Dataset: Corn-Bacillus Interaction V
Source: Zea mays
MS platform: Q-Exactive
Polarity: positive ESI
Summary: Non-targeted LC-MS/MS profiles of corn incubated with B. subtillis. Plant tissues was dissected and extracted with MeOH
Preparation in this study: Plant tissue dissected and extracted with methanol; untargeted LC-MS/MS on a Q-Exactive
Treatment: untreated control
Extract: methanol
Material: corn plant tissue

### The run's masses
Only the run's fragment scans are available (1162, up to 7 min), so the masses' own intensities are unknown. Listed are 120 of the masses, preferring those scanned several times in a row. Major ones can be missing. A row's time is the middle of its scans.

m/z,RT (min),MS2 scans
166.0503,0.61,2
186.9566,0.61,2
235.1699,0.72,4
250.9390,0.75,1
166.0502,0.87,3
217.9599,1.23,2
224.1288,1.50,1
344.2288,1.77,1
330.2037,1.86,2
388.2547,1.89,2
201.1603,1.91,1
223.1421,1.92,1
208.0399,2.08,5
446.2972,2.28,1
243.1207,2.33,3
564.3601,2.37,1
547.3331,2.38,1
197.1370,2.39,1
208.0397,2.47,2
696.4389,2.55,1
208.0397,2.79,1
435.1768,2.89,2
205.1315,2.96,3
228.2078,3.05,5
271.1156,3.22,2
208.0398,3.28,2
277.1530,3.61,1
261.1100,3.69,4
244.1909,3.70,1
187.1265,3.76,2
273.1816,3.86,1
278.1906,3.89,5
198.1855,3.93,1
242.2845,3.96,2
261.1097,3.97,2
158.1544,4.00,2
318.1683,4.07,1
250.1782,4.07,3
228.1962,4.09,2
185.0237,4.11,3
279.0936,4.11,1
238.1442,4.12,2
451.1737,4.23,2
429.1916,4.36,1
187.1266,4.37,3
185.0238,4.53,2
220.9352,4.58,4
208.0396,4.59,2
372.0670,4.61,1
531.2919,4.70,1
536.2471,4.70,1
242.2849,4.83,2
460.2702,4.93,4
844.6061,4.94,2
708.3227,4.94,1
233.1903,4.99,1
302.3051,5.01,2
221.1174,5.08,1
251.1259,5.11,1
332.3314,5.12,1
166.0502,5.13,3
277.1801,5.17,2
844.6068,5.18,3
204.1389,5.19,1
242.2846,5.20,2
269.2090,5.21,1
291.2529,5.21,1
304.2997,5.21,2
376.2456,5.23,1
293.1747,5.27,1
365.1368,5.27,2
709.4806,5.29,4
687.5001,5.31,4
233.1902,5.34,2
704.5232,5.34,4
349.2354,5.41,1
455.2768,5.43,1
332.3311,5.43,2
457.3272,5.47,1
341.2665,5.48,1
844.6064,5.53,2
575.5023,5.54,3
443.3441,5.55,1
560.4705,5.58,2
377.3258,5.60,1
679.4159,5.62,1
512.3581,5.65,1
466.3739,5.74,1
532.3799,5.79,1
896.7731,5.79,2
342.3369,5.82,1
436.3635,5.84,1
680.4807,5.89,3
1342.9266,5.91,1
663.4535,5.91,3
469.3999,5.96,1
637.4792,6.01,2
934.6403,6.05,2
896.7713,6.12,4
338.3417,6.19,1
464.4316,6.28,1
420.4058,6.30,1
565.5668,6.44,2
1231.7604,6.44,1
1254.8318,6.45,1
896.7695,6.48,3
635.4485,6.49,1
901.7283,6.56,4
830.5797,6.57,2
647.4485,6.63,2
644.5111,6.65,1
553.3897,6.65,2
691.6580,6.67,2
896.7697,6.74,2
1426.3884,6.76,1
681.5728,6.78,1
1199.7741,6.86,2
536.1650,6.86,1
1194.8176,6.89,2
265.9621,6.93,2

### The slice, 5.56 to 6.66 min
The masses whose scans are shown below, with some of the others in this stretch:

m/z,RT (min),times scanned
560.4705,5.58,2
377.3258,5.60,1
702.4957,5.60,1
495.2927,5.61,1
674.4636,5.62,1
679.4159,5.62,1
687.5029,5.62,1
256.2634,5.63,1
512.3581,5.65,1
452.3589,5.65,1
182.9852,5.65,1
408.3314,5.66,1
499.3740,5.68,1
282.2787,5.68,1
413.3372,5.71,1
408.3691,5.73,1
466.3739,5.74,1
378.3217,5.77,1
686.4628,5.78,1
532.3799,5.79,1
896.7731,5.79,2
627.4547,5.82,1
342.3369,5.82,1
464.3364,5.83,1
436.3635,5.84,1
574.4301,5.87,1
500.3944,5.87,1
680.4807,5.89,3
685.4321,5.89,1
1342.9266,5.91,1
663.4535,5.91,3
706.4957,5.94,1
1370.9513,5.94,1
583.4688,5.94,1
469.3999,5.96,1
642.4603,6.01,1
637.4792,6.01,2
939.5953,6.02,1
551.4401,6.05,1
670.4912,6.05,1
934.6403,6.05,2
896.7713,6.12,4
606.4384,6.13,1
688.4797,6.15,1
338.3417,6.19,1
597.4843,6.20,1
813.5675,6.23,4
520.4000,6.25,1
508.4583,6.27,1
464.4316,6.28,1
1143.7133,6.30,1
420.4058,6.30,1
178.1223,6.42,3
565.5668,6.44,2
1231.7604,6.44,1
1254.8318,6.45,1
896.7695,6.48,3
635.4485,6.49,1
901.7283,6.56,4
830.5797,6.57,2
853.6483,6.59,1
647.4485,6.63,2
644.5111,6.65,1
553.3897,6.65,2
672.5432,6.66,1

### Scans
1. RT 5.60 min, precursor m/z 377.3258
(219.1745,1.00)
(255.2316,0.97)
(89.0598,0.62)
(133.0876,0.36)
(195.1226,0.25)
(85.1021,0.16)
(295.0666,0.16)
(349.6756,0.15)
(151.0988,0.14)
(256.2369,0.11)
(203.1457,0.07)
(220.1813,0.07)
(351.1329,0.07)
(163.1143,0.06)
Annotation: The ion is C21H45O5+. This scan alone may not settle the call. Some main peaks are unassigned, so the spectrum may be mixed.

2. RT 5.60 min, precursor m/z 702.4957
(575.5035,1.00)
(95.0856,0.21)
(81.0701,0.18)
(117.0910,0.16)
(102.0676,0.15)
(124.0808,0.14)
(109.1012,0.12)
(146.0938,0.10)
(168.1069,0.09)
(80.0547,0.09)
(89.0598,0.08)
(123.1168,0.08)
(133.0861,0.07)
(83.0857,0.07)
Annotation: Ion formula probably C34H72NO13+. The call may need more than this one scan.

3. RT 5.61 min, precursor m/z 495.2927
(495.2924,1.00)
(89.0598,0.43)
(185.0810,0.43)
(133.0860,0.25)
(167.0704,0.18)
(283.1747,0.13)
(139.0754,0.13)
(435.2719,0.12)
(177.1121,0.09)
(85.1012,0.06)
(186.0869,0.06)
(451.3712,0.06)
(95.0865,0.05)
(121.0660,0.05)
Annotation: Ion formula probably C25H44NaO8+. This scan alone may not settle the call. Confidence 0.72.
Peaks: 85.1012 C6H13+; 89.0598 C4H9O2+; 95.0865 C7H11+; 133.0860 C6H13O3+; 139.0754 C8H11O2+; 167.0704 C9H11O3+; 177.1121 C8H17O4+; 185.0810 C9H13O4+; 283.1747 C12H27O7+; 435.2719 C23H40NaO6+ (C2H4O2 lost); 495.2924 C25H44NaO8+ precursor

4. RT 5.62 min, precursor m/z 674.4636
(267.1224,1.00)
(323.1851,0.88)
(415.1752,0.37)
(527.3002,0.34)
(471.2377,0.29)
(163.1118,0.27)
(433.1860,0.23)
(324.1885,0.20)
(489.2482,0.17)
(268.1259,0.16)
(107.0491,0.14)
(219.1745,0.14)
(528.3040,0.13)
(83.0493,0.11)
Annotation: Likely CC(C)(C)c1cc(CCC(=O)OCC(CO)(CO)COC(=O)CCc2cc(C(C)(C)C)c(O)c(C(C)(C)C)c2)cc(C(C)(C)C)c1O (C39H60O8, [M+NH4]+). Confidence 0.76.
Ranked candidates for C39H60O8 [M+NH4]+: CC(C)(C)c1cc(CCC(=O)OCC(CO)(CO)COC(=O)CCc2cc(C(C)(C)C)c(O)c(C(C)(C)C)c2)cc(C(C)(C)C)c1O 76%; other 24%
Peaks: 83.0493 C5H7O+; 107.0491 C7H7O+ hydroxybenzyl; 163.1118 C11H15O+; 219.1745 C15H23O+ from *Cc1cc(C(C)(C)C)c(O)c(C(C)(C)C)c1; 267.1224 C14H19O5+; 323.1851 C18H27O5+; 433.1860 C23H29O8+; 489.2482 C27H37O8+

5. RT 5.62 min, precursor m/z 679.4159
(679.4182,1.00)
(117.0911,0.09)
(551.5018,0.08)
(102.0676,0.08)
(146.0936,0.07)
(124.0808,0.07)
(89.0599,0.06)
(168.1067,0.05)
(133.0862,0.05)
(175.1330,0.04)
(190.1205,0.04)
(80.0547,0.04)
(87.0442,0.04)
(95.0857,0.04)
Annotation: Comes out with scan 4, and the two masses fit one molecule, C39H60O8, as [M+NH4]+ there and [M+Na]+ here. That would make the ion C39H60NaO8+.
Peaks: 87.0442 C4H7O2+; 95.0857 C7H11+; 117.0911 C6H13O2+; 175.1330 C9H19O3+; 679.4182 C39H60NaO8+ precursor

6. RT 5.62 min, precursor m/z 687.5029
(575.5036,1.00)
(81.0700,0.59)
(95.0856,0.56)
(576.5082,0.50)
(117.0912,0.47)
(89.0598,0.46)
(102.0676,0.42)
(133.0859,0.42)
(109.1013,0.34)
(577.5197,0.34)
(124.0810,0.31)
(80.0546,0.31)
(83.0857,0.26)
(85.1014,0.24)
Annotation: Ion formula probably C36H72NaO10+. Another ion of the same compound would help confirm this. Confidence 0.54.
Peaks: 81.0700 C6H9+; 83.0857 C6H11+; 85.1014 C6H13+; 95.0856 C7H11+; 109.1013 C8H13+; 117.0912 C6H13O2+; 575.5036 C35H68NaO4+

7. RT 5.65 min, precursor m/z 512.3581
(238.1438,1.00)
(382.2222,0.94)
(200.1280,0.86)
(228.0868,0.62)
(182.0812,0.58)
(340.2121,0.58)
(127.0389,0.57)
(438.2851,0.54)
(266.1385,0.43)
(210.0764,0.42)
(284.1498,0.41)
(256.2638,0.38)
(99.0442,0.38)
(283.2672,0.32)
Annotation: Ion formula probably C28H50NO7+. Confidence 0.64.
Peaks: 99.0442 C5H7O2+; 127.0389 C6H7O3+; 182.0812 C9H12NO3+; 200.1280 C10H18NO3+; 210.0764 C10H12NO4+; 228.0868 C10H14NO5+; 238.1438 C13H20NO3+; 256.2638 C16H34NO+; 266.1385 C14H20NO4+; 284.1498 C14H22NO5+; 340.2121 C18H30NO5+; 382.2222 C20H32NO6+; 438.2851 C24H40NO6+ (C4H10O lost)

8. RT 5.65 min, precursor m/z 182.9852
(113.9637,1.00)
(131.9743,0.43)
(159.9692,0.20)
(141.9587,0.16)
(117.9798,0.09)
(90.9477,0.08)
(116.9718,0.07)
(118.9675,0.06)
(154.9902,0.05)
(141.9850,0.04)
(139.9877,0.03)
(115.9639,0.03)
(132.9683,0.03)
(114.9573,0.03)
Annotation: Reads as inorganic or metal-containing ion. Confidence 0.80.

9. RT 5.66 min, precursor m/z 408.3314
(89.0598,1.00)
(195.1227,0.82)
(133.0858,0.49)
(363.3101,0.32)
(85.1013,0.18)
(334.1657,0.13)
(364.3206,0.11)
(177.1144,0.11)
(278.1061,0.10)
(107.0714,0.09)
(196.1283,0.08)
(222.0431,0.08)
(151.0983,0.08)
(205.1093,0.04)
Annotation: [M+NH4]+ of C21H42O6; a weak lead is 2-[2-[2-(2-dodecoxyethoxy)ethoxy]ethoxy]ethyl formate, CCCCCCCCCCCCOCCOCCOCCOCCOC=O or something close to it. Confidence 0.64.
Peaks: 85.1013 C6H13+; 107.0714 C4H11O3+; 195.1227 C8H19O5+; 363.3101 C20H43O5+ (CH3NO lost)

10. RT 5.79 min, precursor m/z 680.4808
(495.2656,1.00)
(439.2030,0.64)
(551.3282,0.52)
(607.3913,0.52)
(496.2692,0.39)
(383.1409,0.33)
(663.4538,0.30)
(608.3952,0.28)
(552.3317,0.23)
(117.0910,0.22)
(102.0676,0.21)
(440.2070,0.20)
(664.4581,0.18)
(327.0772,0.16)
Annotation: Likely Tris(2,4-di-tert-butylphenyl)phosphate, CC(C)(C)c1ccc(OP(=O)(Oc2ccc(C(C)(C)C)cc2C(C)(C)C)Oc2ccc(C(C)(C)C)cc2C(C)(C)C)c(C(C)(C)C)c1 (C42H63O4P, [M+NH4]+). Confidence 0.82.
Ranked candidates for C42H63O4P [M+NH4]+: Tris(2,4-di-tert-butylphenyl)phosphate, CC(C)(C)c1ccc(OP(=O)(Oc2ccc(C(C)(C)C)cc2C(C)(C)C)Oc2ccc(C(C)(C)C)cc2C(C)(C)C)c(C(C)(C)C)c1 82%; other 18%
Peaks: 327.0772 C18H16O4P+; 383.1409 C22H24O4P+; 439.2030 C26H32O4P+; 495.2656 C30H40O4P+; 551.3282 C34H48O4P+; 607.3913 C38H56O4P+ (C4H11N lost); 663.4538 C42H64O4P+ (NH3 lost); 664.4581 C42H65O4P+•

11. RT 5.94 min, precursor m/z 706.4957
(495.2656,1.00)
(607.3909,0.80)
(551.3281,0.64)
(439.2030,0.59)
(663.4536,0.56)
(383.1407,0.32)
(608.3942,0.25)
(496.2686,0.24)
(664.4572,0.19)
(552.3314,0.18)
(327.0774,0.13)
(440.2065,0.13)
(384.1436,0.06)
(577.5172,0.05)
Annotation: Candidate ion formulas, none certain: C37H74NO7P2+, score 0.24.

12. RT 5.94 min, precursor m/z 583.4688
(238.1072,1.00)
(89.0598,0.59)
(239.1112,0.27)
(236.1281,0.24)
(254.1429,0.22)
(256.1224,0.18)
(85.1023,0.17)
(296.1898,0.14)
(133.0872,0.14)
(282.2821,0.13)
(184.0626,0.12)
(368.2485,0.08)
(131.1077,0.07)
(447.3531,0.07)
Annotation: No annotation.

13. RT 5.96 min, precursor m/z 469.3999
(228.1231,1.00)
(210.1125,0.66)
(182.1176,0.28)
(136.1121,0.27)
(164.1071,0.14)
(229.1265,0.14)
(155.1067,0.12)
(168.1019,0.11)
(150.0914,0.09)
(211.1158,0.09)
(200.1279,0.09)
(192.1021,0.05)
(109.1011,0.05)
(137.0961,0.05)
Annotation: Candidate ion formulas, none certain: C27H53N2O4+, score 0.38.

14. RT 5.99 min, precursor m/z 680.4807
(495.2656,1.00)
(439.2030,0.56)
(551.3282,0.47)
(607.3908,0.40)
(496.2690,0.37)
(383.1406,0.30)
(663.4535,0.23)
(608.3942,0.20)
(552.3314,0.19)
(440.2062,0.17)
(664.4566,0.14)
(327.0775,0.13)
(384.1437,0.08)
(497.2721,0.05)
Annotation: Likely Tris(2,4-di-tert-butylphenyl)phosphate, CC(C)(C)c1ccc(OP(=O)(Oc2ccc(C(C)(C)C)cc2C(C)(C)C)Oc2ccc(C(C)(C)C)cc2C(C)(C)C)c(C(C)(C)C)c1 (C42H63O4P, [M+NH4]+). Confidence 0.86. Likely class: Organic phosphoric acids and derivatives.
Ranked candidates for C42H63O4P [M+NH4]+: Tris(2,4-di-tert-butylphenyl)phosphate, CC(C)(C)c1ccc(OP(=O)(Oc2ccc(C(C)(C)C)cc2C(C)(C)C)Oc2ccc(C(C)(C)C)cc2C(C)(C)C)c(C(C)(C)C)c1 86%; other 14%
Peaks: 327.0775 C18H16O4P+; 383.1406 C22H24O4P+; 439.2030 C26H32O4P+; 495.2656 C30H40O4P+; 551.3282 C34H48O4P+; 607.3908 C38H56O4P+ (C4H11N lost); 663.4535 C42H64O4P+ (NH3 lost)

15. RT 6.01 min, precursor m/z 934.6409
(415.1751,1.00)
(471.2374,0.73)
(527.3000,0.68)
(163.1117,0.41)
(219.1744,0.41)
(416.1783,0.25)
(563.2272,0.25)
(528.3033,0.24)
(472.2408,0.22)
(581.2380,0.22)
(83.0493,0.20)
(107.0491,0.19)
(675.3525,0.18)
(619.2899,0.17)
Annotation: Likely CC(C)(C)c1cc(CCC(=O)OCC(CO)(COC(=O)CCc2cc(C(C)(C)C)c(O)c(C(C)(C)C)c2)COC(=O)CCc2cc(C(C)(C)C)c(O)c(C(C)(C)C)c2)cc(C(C)(C)C)c1O (C56H84O10, [M+NH4]+). Confidence 0.75.
Ranked candidates for C56H84O10 [M+NH4]+: CC(C)(C)c1cc(CCC(=O)OCC(CO)(COC(=O)CCc2cc(C(C)(C)C)c(O)c(C(C)(C)C)c2)COC(=O)CCc2cc(C(C)(C)C)c(O)c(C(C)(C)C)c2)cc(C(C)(C)C)c1O 75%; other 25%
Peaks: 83.0493 C5H7O+; 107.0491 C7H7O+ hydroxybenzyl; 163.1117 C11H15O+; 219.1744 C15H23O+ from *Cc1cc(C(C)(C)C)c(O)c(C(C)(C)C)c1; 415.1751 C23H27O7+; 471.2374 C27H35O7+; 527.3000 C31H43O7+; 581.2380 C32H37O10+

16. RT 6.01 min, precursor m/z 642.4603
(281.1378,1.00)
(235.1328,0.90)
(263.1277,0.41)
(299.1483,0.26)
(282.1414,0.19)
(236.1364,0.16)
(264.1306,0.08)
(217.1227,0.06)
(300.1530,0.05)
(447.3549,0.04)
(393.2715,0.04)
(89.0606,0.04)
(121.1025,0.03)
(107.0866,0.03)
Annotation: Ion formula probably C35H64NO9+. Another ion of the same compound would help confirm this. Confidence 0.62.
Peaks: 217.1227 C14H17O2+; 235.1328 C14H19O3+; 263.1277 C15H19O4+; 281.1378 C15H21O5+; 299.1483 C15H23O6+

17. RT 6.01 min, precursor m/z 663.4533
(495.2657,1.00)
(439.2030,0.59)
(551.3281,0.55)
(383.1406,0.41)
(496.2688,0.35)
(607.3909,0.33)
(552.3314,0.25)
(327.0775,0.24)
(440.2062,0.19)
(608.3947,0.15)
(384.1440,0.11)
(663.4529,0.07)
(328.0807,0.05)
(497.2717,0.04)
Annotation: This mass peaks at the same time as that of scan 10, and the two masses fit one molecule, C42H63O4P, as [M+NH4]+ there and [M+H]+ here. Neutral formula C42H63O4P ([M+H]+); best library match Tris(2,4-di-tert-butylphenyl)phosphate, SMILES CC(C)(C)c1ccc(OP(=O)(Oc2ccc(C(C)(C)C)cc2C(C)(C)C)Oc2ccc(C(C)(C)C)cc2C(C)(C)C)c(C(C)(C)C)c1. Stereochemistry is not determined.
Peaks: 327.0775 C18H16O4P+; 383.1406 C22H24O4P+; 439.2030 C26H32O4P+; 495.2657 C30H40O4P+; 551.3281 C34H48O4P+; 607.3909 C38H56O4P+ (C4H8 lost); 663.4529 C42H64O4P+ precursor

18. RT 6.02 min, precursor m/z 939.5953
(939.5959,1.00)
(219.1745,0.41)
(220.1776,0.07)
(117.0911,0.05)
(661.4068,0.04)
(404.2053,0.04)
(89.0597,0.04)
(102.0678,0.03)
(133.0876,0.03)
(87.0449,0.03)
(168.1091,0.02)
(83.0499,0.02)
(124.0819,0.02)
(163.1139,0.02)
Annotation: Appears at about the same time as scan 15, and together they fit one molecule, C56H84O10, as [M+NH4]+ there and [M+Na]+ here. So this ion is probably C56H84NaO10+.
Ranked candidates for C56H84O10 [M+Na]+: CC(C)(C)c1cc(CCC(=O)OCC(CO)(COC(=O)CCc2cc(C(C)(C)C)c(O)c(C(C)(C)C)c2)COC(=O)CCc2cc(C(C)(C)C)c(O)c(C(C)(C)C)c2)cc(C(C)(C)C)c1O 50%; other 50%
Peaks: 83.0499 C5H7O+; 87.0449 C4H7O2+; 117.0911 C6H13O2+; 219.1745 C15H23O+; 939.5959 C56H84NaO10+ precursor

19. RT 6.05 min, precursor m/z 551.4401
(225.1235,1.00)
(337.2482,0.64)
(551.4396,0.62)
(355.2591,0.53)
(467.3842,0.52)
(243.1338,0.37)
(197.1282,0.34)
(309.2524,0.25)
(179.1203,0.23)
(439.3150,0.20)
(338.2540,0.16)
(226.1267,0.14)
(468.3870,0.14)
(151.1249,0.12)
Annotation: Ion formula probably C32H59N2O5+. Confidence 0.76.
Peaks: 197.1282 C10H17N2O2+; 225.1235 C11H17N2O3+; 243.1338 C11H19N2O4+; 309.2524 C18H33N2O2+; 337.2482 C19H33N2O3+; 355.2591 C19H35N2O4+; 439.3150 C24H43N2O5+; 467.3842 C27H51N2O4+ (C5H8O lost); 551.4396 C32H59N2O5+ precursor

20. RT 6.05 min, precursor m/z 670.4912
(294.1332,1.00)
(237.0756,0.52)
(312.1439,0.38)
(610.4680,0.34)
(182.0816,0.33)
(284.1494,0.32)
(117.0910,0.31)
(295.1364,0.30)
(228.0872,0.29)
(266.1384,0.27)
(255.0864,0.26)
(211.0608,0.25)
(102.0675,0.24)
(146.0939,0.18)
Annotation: Losses from the precursor: C2H4O2 to 610.4680.

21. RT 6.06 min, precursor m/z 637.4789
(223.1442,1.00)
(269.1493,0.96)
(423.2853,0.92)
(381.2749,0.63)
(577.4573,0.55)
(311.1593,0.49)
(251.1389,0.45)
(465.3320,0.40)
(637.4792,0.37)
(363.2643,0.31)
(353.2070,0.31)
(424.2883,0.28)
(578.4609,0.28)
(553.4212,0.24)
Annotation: Losses from the precursor: C2H4O2 to 577.4573. Candidate ion formulas, none certain: C36H65N2O7+, score 0.37.

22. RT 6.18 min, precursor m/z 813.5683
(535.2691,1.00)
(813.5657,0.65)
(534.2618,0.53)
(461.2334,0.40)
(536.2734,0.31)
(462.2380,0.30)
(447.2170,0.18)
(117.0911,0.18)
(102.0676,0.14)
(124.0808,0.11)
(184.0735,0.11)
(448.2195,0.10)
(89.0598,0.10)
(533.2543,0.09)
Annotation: Unknown.

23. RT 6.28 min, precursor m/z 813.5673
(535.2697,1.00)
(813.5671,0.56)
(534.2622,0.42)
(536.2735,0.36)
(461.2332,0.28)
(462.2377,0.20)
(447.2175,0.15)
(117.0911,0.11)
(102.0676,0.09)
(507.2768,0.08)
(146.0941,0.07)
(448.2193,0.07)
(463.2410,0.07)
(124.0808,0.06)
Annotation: No annotation.

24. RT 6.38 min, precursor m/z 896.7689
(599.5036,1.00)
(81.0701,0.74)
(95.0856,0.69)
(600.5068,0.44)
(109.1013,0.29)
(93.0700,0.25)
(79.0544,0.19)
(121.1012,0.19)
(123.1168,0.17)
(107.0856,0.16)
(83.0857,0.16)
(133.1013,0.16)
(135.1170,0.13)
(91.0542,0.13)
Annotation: Level 3: TG 54:6 | C57H98O6 | [M+NH4]+.
Peaks: 79.0544 C6H7+; 81.0701 C6H9+; 83.0857 C6H11+; 91.0542 C7H7+; 93.0700 C7H9+; 95.0856 C7H11+; 107.0856 C8H11+; 109.1013 C8H13+; 121.1012 C9H13+; 123.1168 C9H15+; 133.1013 C10H13+; 135.1170 C10H15+; 599.5036 C39H67O4+

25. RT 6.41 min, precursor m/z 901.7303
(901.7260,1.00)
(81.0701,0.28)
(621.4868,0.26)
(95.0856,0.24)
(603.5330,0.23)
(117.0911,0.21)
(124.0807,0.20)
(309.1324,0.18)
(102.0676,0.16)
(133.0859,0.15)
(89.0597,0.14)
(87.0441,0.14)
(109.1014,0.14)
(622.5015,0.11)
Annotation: Appears at about the same time as scan 24, and the two masses fit one molecule, C57H98O6, as [M+NH4]+ there and [M+Na]+ here. The ion is then C57H98NaO6+.
Peaks: 81.0701 C6H9+; 87.0441 C4H7O2+; 95.0856 C7H11+; 109.1014 C8H13+; 117.0911 C6H13O2+; 901.7260 C57H98NaO6+ precursor

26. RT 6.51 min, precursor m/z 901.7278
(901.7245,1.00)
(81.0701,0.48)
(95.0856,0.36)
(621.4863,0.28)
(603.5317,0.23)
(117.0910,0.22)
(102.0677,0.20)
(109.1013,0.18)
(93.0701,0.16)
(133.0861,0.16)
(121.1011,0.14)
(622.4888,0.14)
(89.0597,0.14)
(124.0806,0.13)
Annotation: Elutes with scan 24, and the two masses fit one molecule, C57H98O6, as [M+NH4]+ there and [M+Na]+ here. That would make the ion C57H98NaO6+.
Peaks: 81.0701 C6H9+; 93.0701 C7H9+; 95.0856 C7H11+; 109.1013 C8H13+; 117.0910 C6H13O2+; 121.1011 C9H13+; 901.7245 C57H98NaO6+ precursor

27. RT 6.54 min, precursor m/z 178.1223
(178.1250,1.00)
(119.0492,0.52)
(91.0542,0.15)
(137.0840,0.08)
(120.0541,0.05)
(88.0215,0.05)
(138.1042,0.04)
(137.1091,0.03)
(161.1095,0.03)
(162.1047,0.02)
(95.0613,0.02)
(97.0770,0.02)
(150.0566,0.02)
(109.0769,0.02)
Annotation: Losses from the precursor: C3H9N to 119.0492. Candidate ion formulas, none certain: C11H16NO+, score 0.64. If right, neutral C11H15NO, [M+H]+. Under C11H16NO+: fragment formulas: 119.0492 C8H7O+, 91.0542 C7H7+.

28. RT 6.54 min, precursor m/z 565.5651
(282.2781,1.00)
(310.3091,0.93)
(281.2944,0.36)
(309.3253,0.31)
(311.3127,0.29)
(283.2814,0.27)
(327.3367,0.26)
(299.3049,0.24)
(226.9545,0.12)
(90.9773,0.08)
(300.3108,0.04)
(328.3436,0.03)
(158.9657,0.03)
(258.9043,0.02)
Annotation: Likely N-[2-(hexadecanoylamino)ethyl]octadecanamide, CCCCCCCCCCCCCCCCCC(=O)NCCNC(=O)CCCCCCCCCCCCCCC or a close isomer (C36H72N2O2, [M+H]+). Confidence 0.73.
Peaks: 281.2944 C18H37N2+; 282.2781 C18H36NO+; 299.3049 C18H39N2O+; 309.3253 C20H41N2+; 310.3091 C20H40NO+; 327.3367 C20H43N2O+

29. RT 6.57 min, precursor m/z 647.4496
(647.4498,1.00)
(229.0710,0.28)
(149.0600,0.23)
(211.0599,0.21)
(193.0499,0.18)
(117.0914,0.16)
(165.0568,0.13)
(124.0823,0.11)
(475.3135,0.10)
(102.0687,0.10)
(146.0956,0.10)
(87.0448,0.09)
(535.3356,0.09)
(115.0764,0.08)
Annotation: Ion formula probably C36H64NaO8+. This scan alone may not settle the call. Confidence 0.72.
Peaks: 87.0448 C4H7O2+; 115.0764 C6H11O2+; 117.0914 C6H13O2+; 149.0600 C9H9O2+; 193.0499 C10H9O4+; 211.0599 C10H11O5+; 229.0710 C10H13O6+; 647.4498 C36H64NaO8+ precursor

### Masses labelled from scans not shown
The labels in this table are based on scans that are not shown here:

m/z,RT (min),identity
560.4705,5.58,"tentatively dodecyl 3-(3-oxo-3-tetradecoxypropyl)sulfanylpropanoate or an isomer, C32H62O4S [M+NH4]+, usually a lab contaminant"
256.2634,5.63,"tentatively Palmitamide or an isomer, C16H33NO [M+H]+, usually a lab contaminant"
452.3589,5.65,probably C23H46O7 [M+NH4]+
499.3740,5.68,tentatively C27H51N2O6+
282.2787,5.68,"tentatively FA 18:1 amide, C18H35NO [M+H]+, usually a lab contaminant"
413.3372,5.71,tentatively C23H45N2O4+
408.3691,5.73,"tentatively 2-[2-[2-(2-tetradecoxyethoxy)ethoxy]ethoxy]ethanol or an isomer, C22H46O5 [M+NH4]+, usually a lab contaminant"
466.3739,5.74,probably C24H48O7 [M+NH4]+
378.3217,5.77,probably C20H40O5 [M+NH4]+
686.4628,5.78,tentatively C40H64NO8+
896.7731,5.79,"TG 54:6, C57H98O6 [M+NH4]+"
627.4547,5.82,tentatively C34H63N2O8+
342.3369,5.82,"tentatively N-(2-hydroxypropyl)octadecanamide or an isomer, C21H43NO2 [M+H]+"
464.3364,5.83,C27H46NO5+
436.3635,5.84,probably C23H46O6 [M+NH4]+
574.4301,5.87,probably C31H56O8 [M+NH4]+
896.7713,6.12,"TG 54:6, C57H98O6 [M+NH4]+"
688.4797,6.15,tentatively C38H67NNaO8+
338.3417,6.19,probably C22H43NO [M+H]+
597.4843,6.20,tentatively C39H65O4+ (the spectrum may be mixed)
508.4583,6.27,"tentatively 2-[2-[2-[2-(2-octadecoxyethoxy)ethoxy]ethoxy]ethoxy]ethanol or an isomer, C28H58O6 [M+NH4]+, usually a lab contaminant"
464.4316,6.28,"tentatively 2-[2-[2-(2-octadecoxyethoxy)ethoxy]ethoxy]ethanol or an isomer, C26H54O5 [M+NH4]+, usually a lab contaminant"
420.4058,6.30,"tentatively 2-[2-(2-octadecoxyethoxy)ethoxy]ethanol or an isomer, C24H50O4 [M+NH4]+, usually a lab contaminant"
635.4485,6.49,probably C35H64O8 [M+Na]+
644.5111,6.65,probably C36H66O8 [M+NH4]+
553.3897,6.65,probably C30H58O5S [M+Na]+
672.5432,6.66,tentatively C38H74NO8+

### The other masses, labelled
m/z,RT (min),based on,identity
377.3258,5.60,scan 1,probably C21H45O5+ (the spectrum may be mixed)
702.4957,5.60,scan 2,tentatively C34H72NO13+
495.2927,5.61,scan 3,tentatively C25H44NaO8+
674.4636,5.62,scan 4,"likely CC(C)(C)c1cc(CCC(=O)OCC(CO)(CO)COC(=O)CCc2cc(C(C)(C)C)c(O)c(C(C)(C)C)c2)cc(C(C)(C)C)c1O, C39H60O8 [M+NH4]+, usually a lab contaminant"
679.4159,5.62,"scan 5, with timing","probably [M+Na]+ of the molecule that gives 674.4636 (C39H60O8), usually a lab contaminant"
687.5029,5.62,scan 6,tentatively C36H72NaO10+
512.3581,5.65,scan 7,tentatively C28H50NO7+
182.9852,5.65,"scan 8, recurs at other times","probably an inorganic or metal-containing ion (perhaps background, or a peak's tail)"
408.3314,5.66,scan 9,"tentatively 2-[2-[2-(2-dodecoxyethoxy)ethoxy]ethoxy]ethyl formate or an isomer, C21H42O6 [M+NH4]+, usually a lab contaminant"
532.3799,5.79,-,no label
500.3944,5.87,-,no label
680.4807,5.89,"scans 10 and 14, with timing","probably [M+NH4]+ of the molecule that gives 663.4535 (putatively Tris(2,4-di-tert-butylphenyl)phosphate), usually a lab contaminant"
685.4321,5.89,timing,"probably [M+Na]+ of the molecule that gives 663.4535 (putatively Tris(2,4-di-tert-butylphenyl)phosphate), usually a lab contaminant"
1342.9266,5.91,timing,"probably [2M+NH4]+ of the molecule that gives 663.4535 (putatively Tris(2,4-di-tert-butylphenyl)phosphate), usually a lab contaminant"
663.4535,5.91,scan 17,"putatively Tris(2,4-di-tert-butylphenyl)phosphate, C42H63O4P [M+H]+, usually a lab contaminant"
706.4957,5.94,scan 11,no label
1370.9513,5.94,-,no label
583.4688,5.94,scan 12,no label
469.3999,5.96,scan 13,no label
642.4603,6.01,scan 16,tentatively C35H64NO9+
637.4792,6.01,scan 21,no label
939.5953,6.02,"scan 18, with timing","probably [M+Na]+ of the molecule that gives 934.6403 (C56H84O10), usually a lab contaminant"
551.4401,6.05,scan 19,tentatively C32H59N2O5+
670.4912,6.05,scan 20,no label
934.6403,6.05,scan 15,"likely CC(C)(C)c1cc(CCC(=O)OCC(CO)(COC(=O)CCc2cc(C(C)(C)C)c(O)c(C(C)(C)C)c2)COC(=O)CCc2cc(C(C)(C)C)c(O)c(C(C)(C)C)c2)cc(C(C)(C)C)c1O, C56H84O10 [M+NH4]+, usually a lab contaminant"
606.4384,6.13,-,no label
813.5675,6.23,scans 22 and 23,no label
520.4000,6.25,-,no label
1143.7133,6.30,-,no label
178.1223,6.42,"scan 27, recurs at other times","no label (perhaps background, or a peak's tail)"
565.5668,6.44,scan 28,"likely N-[2-(hexadecanoylamino)ethyl]octadecanamide or an isomer, C36H72N2O2 [M+H]+, usually a lab contaminant"
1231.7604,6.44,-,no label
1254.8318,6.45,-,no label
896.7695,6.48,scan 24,"TG 54:6, C57H98O6 [M+NH4]+"
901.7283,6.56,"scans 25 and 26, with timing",probably [M+Na]+ of the molecule that gives 896.7695 (TG 54:6)
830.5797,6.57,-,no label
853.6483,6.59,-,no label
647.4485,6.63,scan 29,tentatively C36H64NaO8+

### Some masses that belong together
- At 5.62 min, 2 masses probably come from one molecule, likely CC(C)(C)c1cc(CCC(=O)OCC(CO)(CO)COC(=O)CCc2cc(C(C)(C)C)c(O)c(C(C)(C)C)c2)cc(C(C)(C)C)c1O (C39H60O8), usually a lab contaminant: 674.4636 [M+NH4]+ and 679.4159 [M+Na]+.
- At 5.91 min, 4 masses probably come from one molecule, putatively Tris(2,4-di-tert-butylphenyl)phosphate (C42H63O4P), usually a lab contaminant: 663.4535 [M+H]+, 685.4321 [M+Na]+, 680.4807 [M+NH4]+ and 1342.9266 [2M+NH4]+.
- At 6.05 min, 2 masses probably come from one molecule, likely CC(C)(C)c1cc(CCC(=O)OCC(CO)(COC(=O)CCc2cc(C(C)(C)C)c(O)c(C(C)(C)C)c2)COC(=O)CCc2cc(C(C)(C)C)c(O)c(C(C)(C)C)c2)cc(C(C)(C)C)c1O (C56H84O10), usually a lab contaminant: 934.6403 [M+NH4]+ and 939.5953 [M+Na]+.
- At 6.48 min, 2 masses probably come from one molecule, TG 54:6 (C57H98O6): 896.7695 [M+NH4]+ and 901.7283 [M+Na]+.